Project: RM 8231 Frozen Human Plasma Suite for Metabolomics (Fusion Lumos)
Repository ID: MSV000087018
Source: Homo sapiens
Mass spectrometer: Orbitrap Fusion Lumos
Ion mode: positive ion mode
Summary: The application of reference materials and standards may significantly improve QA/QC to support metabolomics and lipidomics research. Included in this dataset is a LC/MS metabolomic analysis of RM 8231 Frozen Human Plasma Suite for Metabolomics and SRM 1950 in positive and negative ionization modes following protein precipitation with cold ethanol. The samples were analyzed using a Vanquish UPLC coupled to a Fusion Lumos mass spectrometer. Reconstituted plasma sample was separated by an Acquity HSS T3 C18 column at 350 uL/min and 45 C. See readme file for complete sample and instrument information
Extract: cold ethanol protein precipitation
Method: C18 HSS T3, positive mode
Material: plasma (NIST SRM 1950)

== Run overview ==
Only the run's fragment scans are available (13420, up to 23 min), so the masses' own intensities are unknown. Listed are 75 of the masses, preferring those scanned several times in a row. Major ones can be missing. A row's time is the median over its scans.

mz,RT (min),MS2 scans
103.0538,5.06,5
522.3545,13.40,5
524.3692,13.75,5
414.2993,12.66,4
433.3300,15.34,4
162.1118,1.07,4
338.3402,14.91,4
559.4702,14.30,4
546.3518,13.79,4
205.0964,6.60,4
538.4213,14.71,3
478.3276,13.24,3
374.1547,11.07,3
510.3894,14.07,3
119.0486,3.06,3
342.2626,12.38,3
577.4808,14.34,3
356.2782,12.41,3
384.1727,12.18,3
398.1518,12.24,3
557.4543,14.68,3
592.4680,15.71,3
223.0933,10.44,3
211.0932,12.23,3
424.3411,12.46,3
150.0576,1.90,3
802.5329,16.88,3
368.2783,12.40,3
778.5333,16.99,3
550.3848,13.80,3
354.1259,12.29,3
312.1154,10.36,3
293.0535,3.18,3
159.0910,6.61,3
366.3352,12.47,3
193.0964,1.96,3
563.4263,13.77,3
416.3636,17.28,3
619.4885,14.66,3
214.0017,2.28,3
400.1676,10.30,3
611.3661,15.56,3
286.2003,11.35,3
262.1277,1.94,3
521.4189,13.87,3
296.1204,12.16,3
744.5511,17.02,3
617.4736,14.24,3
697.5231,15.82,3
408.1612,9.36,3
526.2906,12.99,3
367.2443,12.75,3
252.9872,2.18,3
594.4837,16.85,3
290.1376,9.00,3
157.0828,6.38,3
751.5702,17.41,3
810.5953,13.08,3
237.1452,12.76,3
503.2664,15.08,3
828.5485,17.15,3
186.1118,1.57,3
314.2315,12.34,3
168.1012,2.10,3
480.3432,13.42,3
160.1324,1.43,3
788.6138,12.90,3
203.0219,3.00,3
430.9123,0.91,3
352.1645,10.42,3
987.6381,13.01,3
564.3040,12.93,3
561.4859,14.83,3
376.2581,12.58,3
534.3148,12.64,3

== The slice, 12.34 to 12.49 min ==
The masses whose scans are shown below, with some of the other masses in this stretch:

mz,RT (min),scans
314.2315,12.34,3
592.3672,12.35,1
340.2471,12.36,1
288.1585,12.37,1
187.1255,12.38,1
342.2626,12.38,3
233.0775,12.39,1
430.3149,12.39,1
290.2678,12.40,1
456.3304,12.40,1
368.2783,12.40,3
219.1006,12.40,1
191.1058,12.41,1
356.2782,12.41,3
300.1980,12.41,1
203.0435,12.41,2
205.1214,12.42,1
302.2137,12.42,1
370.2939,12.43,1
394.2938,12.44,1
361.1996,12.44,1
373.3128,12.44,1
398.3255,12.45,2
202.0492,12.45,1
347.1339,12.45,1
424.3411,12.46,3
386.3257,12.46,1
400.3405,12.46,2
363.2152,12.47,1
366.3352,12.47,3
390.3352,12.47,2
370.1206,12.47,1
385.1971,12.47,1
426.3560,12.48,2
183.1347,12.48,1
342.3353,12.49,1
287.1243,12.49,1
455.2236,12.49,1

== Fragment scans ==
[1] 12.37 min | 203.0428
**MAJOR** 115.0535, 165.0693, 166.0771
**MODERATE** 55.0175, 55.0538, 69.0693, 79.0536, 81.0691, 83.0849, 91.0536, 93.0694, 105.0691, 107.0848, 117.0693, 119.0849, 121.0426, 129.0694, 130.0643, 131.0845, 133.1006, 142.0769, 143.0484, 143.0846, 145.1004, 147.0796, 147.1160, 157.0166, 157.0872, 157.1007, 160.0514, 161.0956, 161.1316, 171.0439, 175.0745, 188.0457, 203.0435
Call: Low-mass fragments fit 79.0536 C6H7+, 55.0538 C4H7+, 55.0175 C3H3O+. No formula scored well. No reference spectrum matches.

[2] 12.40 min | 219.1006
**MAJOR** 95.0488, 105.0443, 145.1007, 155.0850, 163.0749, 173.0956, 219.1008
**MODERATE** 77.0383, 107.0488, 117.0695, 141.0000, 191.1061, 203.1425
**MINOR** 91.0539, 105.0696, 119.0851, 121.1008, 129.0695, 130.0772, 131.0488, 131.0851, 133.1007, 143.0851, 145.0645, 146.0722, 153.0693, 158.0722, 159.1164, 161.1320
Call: Ion formula C13H15O3+; adduct and structure open. Estimated probability 1.00.
Peak assignments: 77.0383: C6H5+; 91.0539: C7H7+; 95.0488: C6H7O+; 105.0696: C8H9+; 107.0488: C7H7O+; 117.0695: C9H9+; 119.0851: C9H11+; 131.0851: C10H11+ (C3H4O3 lost); 145.0645: C10H9O+ (C3H6O2 lost); 145.1007: C11H13+ (C2H2O3 lost); 155.0850: C12H11+ (CH2O2 + H2O lost); 163.0749: C10H11O2+ (C3H4O lost); 173.0956: C12H13O+ (CH2O2 lost); 191.1061: C12H15O2+ (CO lost); 219.1008: C13H15O3+ precursor

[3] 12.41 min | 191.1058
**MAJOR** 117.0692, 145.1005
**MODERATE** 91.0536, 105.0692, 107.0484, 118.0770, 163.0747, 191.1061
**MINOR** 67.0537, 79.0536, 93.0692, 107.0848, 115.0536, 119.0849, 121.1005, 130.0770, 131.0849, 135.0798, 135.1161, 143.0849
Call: Ion formula C12H15O2+; adduct and structure open. May be an in-source fragment. Estimated probability 1.00.
Peak assignments: 79.0536: C6H7+; 91.0536: C7H7+; 93.0692: C7H9+ (C5H6O2 lost); 105.0692: C8H9+ (C4H6O2 lost); 107.0484: C7H7O+ (C5H8O lost); 115.0536: C9H7+ (C3H8O2 lost); 117.0692: C9H9+ (C3H6O2 lost); 118.0770: C9H10+•; 119.0849: C9H11+ (C3H4O2 lost); 145.1005: C11H13+ (CH2O2 lost); 163.0747: C10H11O2+ (C2H4 lost); 191.1061: C12H15O2+ precursor

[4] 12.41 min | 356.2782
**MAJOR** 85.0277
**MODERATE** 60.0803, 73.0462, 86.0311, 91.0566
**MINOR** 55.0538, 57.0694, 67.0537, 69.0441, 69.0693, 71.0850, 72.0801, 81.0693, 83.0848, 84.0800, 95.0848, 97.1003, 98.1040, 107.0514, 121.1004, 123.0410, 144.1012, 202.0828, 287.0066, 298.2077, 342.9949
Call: CAR 13:1, C20H37NO4, [M+H]+; acylcarnitine by its class-specific fragments. The chain is known only by its carbons and double bonds.
Peak assignments: 55.0538: C4H7+; 57.0694: C4H9+; 60.0803: C3H10N+; 69.0693: C5H9+; 83.0848: C6H11+; 85.0277: C4H5O2+; 97.1003: C7H13+

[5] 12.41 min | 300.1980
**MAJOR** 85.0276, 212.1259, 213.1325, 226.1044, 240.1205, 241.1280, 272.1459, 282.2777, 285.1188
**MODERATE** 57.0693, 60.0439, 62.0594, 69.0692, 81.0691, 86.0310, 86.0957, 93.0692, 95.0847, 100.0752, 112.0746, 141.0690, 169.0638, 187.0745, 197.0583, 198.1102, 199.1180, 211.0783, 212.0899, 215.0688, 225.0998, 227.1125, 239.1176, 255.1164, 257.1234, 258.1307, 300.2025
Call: Ion formula C16H30NO2S+; adduct and structure open. This scan alone may not settle the call.

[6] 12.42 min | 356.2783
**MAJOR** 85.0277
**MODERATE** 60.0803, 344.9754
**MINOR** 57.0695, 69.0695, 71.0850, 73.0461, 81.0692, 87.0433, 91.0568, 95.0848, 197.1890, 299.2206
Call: C20H38NO4+; most likely C20H37NO4 as [M+H]+. No structure assigned. Estimated probability 0.82. Likely class: Fatty Acyls.
Peak assignments: 57.0695: C4H9+; 60.0803: C3H10N+; 85.0277: C4H5O2+; 299.2206: C17H31O4+ (C3H7N lost)

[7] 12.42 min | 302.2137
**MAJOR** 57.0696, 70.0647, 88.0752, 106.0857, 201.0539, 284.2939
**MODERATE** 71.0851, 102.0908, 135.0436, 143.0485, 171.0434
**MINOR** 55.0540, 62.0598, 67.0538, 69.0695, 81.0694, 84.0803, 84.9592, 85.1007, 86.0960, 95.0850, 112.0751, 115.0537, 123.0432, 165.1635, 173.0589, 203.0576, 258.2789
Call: Low-mass fragments fit 112.0751 C6H10NO+, 106.0857 C4H12NO2+, 102.0908 C5H12NO+, 88.0752 C4H10NO+, 85.1007 C6H13+, 71.0851 C5H11+, 70.0647 C4H8N+, 57.0696 C4H9+. Possible markers: 70.0647 (proline immonium). No formula scored well. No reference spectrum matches.

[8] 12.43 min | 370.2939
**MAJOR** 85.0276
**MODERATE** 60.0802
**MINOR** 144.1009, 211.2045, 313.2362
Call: Ion formula C21H40NO4+; adduct and structure open. Estimated probability 1.00. Likely class: Fatty Acyls.
Peak assignments: 60.0802: C3H10N+; 85.0276: C4H5O2+; 313.2362: C18H33O4+ (C3H7N lost)

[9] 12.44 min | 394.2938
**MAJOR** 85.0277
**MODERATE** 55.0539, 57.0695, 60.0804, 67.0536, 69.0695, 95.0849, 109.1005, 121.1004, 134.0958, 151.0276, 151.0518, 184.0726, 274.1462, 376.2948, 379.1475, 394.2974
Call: Ion formula C23H40NO4+; adduct and structure open. Estimated probability 0.95. Likely class: Fatty Acyls.
Peak assignments: 55.0539: C4H7+; 57.0695: C4H9+; 60.0804: C3H10N+; 67.0536: C5H7+; 69.0695: C5H9+; 85.0277: C4H5O2+; 95.0849: C7H11+; 109.1005: C8H13+; 121.1004: C9H13+; 134.0958: C9H12N+

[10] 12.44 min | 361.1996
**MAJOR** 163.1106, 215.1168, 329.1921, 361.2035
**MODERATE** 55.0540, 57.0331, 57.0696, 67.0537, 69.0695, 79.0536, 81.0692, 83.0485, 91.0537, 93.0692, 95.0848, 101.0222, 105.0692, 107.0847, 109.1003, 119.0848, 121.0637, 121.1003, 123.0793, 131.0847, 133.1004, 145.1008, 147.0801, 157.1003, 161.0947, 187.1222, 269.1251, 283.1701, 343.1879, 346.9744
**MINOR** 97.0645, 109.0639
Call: Neutral losses: H2O to 343.1879. Low-mass fragments fit 163.1106 C11H15O+, 157.1003 C12H13+, 133.1004 C10H13+, 131.0847 C10H11+, 123.0793 C8H11O+, 121.1003 C9H13+, 121.0637 C8H9O+, 119.0848 C9H11+, 109.1003 C8H13+, 109.0639 C7H9O+, 107.0847 C8H11+, 105.0692 C8H9+, 101.0222 C4H5O3+, 97.0645 C6H9O+, 95.0848 C7H11+, 93.0692 C7H9+, 91.0537 C7H7+, 83.0485 C5H7O+, 81.0692 C6H9+, 79.0536 C6H7+, 69.0695 C5H9+, 67.0537 C5H7+, 57.0696 C4H9+, 57.0331 C3H5O+, 55.0540 C4H7+. Possible markers: 91.0537 (benzyl or tropylium). No formula scored well. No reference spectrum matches.

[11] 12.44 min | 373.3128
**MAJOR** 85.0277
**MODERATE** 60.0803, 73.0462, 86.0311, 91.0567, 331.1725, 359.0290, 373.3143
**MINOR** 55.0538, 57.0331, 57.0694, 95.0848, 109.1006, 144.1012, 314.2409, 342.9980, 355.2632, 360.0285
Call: Low-mass fragments fit 85.0277 C4H5O2+, 60.0803 C3H10N+. Possible markers: 85.0277 (the acylcarnitine marker). No formula scored well. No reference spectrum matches.

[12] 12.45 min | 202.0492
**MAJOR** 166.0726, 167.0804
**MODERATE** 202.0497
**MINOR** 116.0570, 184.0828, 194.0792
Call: Ion formula C13H10Cl+; adduct and structure open. What was isolated is the M+1 isotope of that ion.

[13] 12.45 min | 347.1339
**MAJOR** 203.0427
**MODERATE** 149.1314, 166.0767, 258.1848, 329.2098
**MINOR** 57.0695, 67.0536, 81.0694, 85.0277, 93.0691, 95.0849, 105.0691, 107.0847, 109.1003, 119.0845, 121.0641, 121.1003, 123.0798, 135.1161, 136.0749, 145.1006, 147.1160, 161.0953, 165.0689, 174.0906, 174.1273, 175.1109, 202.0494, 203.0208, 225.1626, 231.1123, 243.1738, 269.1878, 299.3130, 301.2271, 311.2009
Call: Low-mass fragments fit 149.1314 C11H17+, 119.0845 C9H11+, 95.0849 C7H11+, 93.0691 C7H9+. No formula scored well. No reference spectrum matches.

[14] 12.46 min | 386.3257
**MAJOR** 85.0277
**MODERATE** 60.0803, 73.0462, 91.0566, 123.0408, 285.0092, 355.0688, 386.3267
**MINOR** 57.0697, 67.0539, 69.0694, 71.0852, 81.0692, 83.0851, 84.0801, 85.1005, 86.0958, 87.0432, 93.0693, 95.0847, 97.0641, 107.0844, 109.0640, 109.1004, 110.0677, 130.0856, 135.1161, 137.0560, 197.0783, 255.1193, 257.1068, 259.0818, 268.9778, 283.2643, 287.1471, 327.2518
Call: [M+H]+ of CAR 15:0, C22H43NO4 (rule-based lipid annotation).
Peak assignments: 57.0697: C4H9+; 60.0803: C3H10N+; 67.0539: C5H7+; 71.0852: C5H11+; 81.0692: C6H9+; 83.0851: C6H11+; 85.0277: C4H5O2+; 87.0432: C4H7O2+; 95.0847: C7H11+; 97.0641: C6H9O+; 109.0640: C7H9O+; 109.1004: C8H13+; 130.0856: C6H12NO2+; 327.2518: C19H35O4+ (C3H9N lost); 386.3267: C22H44NO4+ precursor

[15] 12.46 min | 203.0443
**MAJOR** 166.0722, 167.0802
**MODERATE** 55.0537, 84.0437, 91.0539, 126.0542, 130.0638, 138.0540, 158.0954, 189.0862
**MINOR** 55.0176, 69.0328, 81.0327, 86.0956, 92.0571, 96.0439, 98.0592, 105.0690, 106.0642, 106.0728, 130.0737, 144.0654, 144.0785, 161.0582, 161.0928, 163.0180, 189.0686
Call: Low-mass fragments fit 138.0540 C7H8NO2+, 126.0542 C6H8NO2+, 105.0690 C8H9+, 81.0327 C5H5O+, 69.0328 C4H5O+, 55.0176 C3H3O+. No formula scored well. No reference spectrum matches.

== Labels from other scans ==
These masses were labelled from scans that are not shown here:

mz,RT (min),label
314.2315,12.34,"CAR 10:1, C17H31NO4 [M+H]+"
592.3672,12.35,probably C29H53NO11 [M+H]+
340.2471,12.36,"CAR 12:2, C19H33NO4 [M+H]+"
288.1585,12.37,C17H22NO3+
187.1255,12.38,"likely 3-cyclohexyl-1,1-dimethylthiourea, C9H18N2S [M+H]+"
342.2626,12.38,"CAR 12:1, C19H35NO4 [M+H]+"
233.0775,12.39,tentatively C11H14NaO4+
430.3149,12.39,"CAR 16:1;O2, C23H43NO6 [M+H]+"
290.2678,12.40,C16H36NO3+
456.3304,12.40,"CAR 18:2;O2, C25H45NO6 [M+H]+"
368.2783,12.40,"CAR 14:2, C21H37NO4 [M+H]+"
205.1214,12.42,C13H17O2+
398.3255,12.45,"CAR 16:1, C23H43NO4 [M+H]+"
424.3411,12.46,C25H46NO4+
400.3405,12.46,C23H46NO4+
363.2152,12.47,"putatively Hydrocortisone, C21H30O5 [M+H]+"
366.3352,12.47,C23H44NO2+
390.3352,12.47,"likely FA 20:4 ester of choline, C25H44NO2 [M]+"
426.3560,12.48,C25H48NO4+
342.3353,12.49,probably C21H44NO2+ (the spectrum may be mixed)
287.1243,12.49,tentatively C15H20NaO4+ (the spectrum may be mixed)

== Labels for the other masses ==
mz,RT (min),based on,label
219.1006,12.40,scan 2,C13H15O3+
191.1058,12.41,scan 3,C12H15O2+
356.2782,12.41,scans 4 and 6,"CAR 13:1, C20H37NO4 [M+H]+"
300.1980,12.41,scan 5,probably C16H30NO2S+
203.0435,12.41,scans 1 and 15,not assigned
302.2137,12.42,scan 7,not assigned
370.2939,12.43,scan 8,C21H40NO4+
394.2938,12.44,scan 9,C23H40NO4+
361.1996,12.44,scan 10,not assigned
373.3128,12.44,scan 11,not assigned
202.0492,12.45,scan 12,perhaps an isotope peak of C13H10Cl+
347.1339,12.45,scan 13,not assigned
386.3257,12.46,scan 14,"CAR 15:0, C22H43NO4 [M+H]+"
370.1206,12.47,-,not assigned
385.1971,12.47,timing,probably [M+Na]+ of the molecule that gives 363.2152 (putatively Hydrocortisone)
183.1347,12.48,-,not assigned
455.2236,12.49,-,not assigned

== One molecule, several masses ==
- At 12.47 min, 2 masses probably come from one molecule, putatively Hydrocortisone (C21H30O5): 363.2152 [M+H]+ and 385.1971 [M+Na]+.